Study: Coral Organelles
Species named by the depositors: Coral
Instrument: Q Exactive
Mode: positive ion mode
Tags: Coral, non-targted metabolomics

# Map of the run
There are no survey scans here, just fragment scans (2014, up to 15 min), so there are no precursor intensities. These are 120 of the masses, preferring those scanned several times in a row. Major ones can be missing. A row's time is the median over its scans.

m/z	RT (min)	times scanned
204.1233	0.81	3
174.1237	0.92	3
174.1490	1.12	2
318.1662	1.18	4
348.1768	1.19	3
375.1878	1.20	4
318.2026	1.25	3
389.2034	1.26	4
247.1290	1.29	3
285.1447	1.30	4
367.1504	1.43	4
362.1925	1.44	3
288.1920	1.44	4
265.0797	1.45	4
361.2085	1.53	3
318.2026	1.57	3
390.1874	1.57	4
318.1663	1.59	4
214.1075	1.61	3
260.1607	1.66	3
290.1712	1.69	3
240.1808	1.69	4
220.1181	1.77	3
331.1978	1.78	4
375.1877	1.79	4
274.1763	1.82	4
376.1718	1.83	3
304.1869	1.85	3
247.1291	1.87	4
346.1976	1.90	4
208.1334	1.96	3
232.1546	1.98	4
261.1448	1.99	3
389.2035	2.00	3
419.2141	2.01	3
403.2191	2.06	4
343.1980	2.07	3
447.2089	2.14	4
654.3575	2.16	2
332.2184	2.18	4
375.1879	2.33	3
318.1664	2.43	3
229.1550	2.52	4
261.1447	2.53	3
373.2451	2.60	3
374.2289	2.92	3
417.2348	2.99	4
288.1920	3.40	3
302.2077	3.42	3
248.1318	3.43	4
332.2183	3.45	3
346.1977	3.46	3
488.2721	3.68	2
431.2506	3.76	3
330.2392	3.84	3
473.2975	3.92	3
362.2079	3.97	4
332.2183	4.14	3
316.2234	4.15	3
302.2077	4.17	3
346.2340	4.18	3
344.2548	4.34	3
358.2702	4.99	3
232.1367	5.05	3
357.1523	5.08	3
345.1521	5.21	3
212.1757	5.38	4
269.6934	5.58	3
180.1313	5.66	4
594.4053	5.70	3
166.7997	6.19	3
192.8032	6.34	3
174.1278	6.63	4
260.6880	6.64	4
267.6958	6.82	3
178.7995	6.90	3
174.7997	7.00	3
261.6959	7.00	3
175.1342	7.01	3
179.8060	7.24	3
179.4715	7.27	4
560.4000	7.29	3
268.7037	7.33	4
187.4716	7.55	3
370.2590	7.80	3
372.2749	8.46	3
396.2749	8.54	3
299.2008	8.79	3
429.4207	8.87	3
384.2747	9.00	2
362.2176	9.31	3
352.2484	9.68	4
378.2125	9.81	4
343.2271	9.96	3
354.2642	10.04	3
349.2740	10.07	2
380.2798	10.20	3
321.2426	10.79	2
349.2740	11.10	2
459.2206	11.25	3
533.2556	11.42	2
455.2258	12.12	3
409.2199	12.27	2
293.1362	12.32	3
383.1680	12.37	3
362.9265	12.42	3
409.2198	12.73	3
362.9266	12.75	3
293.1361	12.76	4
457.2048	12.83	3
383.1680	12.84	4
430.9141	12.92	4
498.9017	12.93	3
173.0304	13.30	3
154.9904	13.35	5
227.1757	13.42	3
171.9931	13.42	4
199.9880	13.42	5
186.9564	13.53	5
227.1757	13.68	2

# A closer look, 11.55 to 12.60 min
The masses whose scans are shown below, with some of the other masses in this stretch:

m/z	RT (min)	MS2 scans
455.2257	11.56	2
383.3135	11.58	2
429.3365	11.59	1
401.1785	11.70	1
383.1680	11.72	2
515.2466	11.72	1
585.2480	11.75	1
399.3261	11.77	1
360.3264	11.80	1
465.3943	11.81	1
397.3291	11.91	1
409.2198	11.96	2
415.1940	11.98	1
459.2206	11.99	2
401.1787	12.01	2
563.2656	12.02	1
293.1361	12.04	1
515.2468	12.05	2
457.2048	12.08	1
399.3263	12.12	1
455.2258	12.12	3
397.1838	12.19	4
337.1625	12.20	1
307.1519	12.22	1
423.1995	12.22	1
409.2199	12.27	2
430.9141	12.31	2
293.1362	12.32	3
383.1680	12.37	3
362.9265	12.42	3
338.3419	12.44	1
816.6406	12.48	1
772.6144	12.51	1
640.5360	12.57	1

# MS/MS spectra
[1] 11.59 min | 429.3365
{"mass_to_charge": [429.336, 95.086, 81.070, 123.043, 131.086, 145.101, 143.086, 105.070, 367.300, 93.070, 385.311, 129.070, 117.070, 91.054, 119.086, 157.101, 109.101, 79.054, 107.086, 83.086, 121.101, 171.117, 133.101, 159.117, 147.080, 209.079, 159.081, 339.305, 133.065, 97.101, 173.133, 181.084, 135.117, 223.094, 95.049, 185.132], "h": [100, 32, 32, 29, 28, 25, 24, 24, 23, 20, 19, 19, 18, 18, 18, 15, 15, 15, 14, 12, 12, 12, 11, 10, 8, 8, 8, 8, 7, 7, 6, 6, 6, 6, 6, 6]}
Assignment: Ion formula C28H45O3+; adduct and structure open.

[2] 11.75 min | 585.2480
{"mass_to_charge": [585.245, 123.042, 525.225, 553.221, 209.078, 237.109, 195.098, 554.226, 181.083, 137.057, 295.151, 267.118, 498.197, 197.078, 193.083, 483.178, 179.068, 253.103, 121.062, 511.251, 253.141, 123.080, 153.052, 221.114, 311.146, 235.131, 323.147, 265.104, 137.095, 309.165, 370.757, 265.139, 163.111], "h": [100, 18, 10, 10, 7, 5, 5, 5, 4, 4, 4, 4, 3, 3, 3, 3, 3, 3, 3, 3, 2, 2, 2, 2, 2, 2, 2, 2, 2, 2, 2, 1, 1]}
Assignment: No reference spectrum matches. Formula: undetermined. Mass differences fit CH4O to 553.221. By mass alone: 163.111 C11H15O+, 123.080 C8H11O+.

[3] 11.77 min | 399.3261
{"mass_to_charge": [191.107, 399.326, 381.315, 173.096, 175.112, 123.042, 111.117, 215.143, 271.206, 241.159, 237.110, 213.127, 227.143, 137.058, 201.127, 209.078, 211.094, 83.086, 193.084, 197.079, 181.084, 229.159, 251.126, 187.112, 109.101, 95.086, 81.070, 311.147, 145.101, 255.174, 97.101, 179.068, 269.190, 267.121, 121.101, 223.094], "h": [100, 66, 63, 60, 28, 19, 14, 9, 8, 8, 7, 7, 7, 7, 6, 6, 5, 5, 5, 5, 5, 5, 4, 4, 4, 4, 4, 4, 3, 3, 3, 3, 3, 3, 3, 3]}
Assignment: Ion formula C27H43O2+; adduct and structure open. Class: Steroids and steroid derivatives.

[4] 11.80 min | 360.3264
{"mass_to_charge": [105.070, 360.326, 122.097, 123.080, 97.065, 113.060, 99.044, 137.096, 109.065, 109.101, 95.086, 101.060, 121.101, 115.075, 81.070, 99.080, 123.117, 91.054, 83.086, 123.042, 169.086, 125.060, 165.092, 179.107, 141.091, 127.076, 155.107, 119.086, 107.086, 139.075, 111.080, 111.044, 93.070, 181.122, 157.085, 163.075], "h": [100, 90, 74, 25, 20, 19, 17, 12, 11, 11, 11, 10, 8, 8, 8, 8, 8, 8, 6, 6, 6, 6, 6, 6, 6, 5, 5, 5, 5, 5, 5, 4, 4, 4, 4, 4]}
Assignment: Peaks explained: 122.097 C8H12N+, 105.070 C8H9+. C24H42NO+; most likely C24H41NO as [M+H]+. No structure assigned.
Possible structures for C24H41NO [M+H]+ (probability):
C16 0 N-Acyl 2-phenylethylamine, CCCCCCCCCCCCCCCC(=O)NCCc1ccccc1: 0.19
not listed: 0.81

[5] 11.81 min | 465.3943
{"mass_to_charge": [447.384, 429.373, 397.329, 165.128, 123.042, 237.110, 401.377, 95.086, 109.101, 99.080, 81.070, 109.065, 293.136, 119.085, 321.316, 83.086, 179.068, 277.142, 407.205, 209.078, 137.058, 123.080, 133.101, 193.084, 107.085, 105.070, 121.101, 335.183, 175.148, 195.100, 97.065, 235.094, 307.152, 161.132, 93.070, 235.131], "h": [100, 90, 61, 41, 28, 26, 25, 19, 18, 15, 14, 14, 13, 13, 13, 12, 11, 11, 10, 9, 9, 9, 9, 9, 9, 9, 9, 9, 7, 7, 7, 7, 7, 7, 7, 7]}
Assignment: Fragment formulas: 447.384 C29H51O3+, 429.373 C29H49O2+, 165.128 C11H17O+. C29H53O4+; most likely C29H52O4 as [M+H]+. No structure assigned.

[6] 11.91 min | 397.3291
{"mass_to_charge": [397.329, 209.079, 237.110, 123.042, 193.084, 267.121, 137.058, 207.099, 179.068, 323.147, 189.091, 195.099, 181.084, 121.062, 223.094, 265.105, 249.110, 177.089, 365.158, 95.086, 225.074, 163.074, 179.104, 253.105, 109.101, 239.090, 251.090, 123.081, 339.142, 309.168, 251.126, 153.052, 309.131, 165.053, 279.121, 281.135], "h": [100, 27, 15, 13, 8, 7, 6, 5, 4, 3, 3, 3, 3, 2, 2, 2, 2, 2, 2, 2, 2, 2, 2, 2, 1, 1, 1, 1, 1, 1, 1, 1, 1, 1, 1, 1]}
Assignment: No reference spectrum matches. Formula: undetermined. By mass alone: 109.101 C8H13+, 95.086 C7H11+.

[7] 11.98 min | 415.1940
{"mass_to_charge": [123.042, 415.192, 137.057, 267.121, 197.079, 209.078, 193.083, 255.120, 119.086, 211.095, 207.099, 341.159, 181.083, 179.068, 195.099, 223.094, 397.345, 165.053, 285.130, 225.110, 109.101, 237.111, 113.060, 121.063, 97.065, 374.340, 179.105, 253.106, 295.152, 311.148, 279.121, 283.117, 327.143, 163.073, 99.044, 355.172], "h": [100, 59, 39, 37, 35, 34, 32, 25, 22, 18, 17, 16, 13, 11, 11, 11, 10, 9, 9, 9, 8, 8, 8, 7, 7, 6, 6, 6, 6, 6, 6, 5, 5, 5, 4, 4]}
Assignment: Ion formula C18H32NaO9+; adduct and structure open. Another ion of the same compound would help confirm this.

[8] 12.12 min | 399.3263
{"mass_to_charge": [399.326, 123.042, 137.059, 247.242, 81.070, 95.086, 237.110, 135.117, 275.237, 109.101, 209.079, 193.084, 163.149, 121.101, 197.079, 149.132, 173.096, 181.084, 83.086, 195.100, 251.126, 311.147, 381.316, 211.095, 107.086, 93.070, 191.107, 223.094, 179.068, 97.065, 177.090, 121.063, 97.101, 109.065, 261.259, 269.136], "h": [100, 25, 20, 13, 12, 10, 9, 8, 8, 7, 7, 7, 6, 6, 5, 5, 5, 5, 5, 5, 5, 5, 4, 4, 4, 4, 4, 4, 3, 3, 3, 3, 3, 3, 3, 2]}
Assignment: C27H43O2+; most likely C27H42O2 as [M+H]+. No structure assigned.
Possible structures for C27H42O2 [M+H]+ (probability):
CC(C)CCCC(C)C1CCC2C3CCC45OC4C(=O)C=CC5(C)C3CCC12C: 0.20
CC(C)CCCC(C)C1CCC2C3CCC4=CC(=O)C(O)=CC4(C)C3CCC12C: 0.06
CC(C)C(=O)CCC(C)C1CCC2C3CCC4CC(=O)C=CC4(C)C3CCC12C: 0.06
CC(C)CCCC(C)C1CCC2C3CCC4=CC(=O)C(=O)CC4(C)C3CCC12C: 0.06
CC(C)CCCC(C)C1CCC2C3CC=C4C(=O)C(=O)CCC4(C)C3CCC12C: 0.05
not listed: 0.57

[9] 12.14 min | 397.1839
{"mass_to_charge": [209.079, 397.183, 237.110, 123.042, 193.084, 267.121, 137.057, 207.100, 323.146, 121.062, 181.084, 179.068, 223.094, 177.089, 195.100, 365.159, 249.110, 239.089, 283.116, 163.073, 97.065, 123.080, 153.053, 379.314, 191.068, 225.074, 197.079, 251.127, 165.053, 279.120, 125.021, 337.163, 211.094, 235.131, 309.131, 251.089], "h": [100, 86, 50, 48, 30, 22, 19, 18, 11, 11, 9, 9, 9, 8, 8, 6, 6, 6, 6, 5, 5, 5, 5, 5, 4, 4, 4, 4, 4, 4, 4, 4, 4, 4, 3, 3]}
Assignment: Assigned ions: 237.110 C11H18NaO4+, 209.079 C9H14NaO4+, 193.084 C9H14NaO3+, 123.042 C5H8NaO2+. C18H30NaO8+; most likely C18H30O8 as [M+Na]+. No structure assigned.

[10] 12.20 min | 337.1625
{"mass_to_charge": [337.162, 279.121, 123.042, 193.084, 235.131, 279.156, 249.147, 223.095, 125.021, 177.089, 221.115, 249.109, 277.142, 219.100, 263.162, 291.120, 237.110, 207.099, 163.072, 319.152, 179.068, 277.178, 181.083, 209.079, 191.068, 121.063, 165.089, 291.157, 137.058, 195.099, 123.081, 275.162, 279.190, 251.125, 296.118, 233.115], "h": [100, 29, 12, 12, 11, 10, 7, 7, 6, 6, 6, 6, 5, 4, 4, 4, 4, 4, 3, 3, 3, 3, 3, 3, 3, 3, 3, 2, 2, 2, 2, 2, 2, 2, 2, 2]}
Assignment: Assigned ions: 279.121 C13H20NaO5+, 123.042 C5H8NaO2+. C16H26NaO6+; most likely C16H26O6 as [M+Na]+. No structure assigned.

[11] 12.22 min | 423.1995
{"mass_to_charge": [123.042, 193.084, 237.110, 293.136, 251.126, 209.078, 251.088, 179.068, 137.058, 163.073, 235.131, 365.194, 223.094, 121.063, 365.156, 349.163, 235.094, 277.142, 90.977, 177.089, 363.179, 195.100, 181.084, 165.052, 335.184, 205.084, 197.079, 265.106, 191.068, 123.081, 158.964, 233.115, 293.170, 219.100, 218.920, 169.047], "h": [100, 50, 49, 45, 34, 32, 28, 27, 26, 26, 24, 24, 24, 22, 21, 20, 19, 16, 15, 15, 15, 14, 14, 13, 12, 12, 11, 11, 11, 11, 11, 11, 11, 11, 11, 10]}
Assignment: C20H32NaO8+; most likely C20H32O8 as [M+Na]+. No structure assigned.

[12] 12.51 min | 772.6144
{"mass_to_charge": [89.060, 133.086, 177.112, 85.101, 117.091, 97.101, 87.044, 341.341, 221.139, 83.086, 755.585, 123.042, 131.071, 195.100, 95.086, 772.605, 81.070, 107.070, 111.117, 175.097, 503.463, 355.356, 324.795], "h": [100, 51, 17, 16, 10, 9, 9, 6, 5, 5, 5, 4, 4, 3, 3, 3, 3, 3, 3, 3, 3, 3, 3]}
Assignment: [M+NH4]+ of C40H82O12; probably CCCCCCCCCCCCCCCCCCOCCOCCOCCOCCOCCOCCOCCOCCOCCOCCOCCO or a near isomer. Class: Organooxygen compounds.

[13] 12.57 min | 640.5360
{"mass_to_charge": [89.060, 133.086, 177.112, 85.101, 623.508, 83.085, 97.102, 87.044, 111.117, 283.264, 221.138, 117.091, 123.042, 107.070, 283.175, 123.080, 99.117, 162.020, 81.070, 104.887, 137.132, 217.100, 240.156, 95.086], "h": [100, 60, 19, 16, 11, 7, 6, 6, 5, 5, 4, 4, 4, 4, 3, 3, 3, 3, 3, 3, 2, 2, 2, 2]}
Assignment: Tentatively CCCCCCCCCCCCCCCCCCOCCOCCOCCOCCOCCOCCOCCOCCO or a related isomer (C34H70O9, [M+NH4]+). Class: Organooxygen compounds.

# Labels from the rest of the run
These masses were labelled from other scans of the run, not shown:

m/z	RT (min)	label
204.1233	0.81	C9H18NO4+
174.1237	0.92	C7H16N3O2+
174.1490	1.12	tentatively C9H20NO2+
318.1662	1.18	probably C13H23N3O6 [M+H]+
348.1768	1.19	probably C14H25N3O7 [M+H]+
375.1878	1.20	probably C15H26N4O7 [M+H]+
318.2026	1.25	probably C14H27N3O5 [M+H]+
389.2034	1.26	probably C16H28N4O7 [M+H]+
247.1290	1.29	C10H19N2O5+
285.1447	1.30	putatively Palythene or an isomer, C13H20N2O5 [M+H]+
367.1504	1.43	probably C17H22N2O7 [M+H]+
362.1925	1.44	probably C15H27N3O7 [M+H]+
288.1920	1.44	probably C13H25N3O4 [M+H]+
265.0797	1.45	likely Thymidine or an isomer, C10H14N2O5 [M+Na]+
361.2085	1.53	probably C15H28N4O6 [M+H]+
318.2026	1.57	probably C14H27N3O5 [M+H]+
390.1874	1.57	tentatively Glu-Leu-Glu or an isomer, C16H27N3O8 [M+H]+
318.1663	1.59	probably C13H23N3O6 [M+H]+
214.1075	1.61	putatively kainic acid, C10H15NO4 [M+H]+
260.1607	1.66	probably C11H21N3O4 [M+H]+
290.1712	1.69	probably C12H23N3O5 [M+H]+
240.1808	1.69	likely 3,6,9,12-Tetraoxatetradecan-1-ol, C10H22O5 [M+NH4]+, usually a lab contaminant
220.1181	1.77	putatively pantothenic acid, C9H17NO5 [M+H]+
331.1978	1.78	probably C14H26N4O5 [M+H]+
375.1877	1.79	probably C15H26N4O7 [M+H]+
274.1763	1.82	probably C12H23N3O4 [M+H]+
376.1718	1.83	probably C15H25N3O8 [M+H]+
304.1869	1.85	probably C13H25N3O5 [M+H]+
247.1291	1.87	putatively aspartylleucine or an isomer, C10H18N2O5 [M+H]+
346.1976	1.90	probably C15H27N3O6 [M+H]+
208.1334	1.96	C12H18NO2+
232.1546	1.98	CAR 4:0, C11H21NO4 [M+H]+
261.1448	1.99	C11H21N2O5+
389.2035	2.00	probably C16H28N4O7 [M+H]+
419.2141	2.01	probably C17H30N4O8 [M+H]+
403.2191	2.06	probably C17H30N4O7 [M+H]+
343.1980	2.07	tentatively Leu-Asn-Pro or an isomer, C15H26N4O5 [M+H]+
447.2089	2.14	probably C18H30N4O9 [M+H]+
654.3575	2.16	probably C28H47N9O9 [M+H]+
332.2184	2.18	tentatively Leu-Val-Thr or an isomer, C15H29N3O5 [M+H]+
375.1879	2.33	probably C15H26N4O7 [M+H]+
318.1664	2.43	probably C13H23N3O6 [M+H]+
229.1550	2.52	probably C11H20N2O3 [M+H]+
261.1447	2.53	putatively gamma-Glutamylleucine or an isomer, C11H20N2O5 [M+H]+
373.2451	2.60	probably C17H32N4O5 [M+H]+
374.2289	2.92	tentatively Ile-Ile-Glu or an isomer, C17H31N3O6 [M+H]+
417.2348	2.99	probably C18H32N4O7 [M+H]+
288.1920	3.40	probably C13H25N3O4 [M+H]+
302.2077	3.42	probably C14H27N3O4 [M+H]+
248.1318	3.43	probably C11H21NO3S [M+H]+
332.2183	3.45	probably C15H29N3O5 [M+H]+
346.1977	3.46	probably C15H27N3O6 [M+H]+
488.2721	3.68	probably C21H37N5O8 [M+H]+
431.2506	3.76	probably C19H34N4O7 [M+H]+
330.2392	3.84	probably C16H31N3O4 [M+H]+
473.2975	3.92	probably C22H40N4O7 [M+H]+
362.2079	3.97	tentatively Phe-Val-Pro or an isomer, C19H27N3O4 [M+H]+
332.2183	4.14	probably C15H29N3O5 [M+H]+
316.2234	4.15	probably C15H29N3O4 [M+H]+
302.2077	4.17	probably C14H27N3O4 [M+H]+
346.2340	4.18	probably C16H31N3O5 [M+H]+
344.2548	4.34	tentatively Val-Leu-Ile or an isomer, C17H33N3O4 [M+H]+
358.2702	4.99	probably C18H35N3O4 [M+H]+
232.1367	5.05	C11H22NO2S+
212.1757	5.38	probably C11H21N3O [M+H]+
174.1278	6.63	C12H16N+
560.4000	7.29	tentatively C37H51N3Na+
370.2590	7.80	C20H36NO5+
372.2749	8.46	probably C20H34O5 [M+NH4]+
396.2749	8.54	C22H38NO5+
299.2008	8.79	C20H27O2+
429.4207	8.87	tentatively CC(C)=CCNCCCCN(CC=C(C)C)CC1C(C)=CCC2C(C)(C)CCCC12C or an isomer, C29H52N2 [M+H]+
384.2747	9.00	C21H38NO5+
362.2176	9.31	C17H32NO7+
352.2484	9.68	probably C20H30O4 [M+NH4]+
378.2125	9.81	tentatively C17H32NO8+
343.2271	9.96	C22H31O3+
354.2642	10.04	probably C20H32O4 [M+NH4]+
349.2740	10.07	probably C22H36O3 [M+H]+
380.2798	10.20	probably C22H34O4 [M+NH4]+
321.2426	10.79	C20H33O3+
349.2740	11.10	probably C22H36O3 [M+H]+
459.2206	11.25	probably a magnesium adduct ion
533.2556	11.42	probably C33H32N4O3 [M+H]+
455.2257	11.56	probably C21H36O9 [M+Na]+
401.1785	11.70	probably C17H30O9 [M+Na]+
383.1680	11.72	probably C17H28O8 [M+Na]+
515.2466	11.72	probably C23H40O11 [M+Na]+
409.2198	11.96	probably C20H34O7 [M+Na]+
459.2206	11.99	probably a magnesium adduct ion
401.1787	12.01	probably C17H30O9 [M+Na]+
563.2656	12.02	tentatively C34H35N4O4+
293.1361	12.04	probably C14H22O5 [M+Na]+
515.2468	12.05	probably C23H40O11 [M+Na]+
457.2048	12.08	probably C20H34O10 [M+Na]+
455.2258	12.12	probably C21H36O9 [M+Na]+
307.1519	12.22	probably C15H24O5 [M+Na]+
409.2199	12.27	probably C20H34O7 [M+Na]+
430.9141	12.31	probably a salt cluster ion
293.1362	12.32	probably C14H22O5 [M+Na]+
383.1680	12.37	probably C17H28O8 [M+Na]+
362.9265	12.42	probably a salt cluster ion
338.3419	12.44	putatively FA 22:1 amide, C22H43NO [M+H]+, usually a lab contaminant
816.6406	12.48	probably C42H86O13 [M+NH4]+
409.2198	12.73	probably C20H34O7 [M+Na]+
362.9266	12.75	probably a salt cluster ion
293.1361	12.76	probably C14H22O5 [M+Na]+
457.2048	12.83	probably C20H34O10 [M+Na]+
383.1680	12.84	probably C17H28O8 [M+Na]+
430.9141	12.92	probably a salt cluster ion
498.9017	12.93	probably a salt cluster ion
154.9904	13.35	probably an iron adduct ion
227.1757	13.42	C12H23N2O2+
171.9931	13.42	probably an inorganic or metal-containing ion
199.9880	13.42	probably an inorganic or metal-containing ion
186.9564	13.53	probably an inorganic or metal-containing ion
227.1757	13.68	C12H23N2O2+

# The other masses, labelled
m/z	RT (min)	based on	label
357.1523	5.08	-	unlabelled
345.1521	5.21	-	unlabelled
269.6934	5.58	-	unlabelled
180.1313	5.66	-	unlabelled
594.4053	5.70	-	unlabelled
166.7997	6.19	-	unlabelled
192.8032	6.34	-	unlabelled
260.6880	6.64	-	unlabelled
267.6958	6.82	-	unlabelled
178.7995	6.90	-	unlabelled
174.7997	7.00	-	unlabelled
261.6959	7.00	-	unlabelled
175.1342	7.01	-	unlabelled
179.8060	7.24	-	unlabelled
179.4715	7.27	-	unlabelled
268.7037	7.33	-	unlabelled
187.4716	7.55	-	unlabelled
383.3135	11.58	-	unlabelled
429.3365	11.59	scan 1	C28H45O3+
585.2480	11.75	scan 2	unlabelled
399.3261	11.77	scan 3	C27H43O2+
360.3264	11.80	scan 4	probably C24H41NO [M+H]+
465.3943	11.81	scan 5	probably C29H52O4 [M+H]+
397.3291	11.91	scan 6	unlabelled
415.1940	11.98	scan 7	probably C18H32NaO9+
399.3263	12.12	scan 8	probably C27H42O2 [M+H]+
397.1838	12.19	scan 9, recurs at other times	probably C18H30O8 [M+Na]+ (perhaps background, or a peak's tail)
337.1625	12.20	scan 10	probably C16H26O6 [M+Na]+
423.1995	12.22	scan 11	probably C20H32O8 [M+Na]+
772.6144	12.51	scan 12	likely CCCCCCCCCCCCCCCCCCOCCOCCOCCOCCOCCOCCOCCOCCOCCOCCOCCO or an isomer, C40H82O12 [M+NH4]+, usually a lab contaminant
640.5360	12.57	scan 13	tentatively CCCCCCCCCCCCCCCCCCOCCOCCOCCOCCOCCOCCOCCOCCO or an isomer, C34H70O9 [M+NH4]+, usually a lab contaminant
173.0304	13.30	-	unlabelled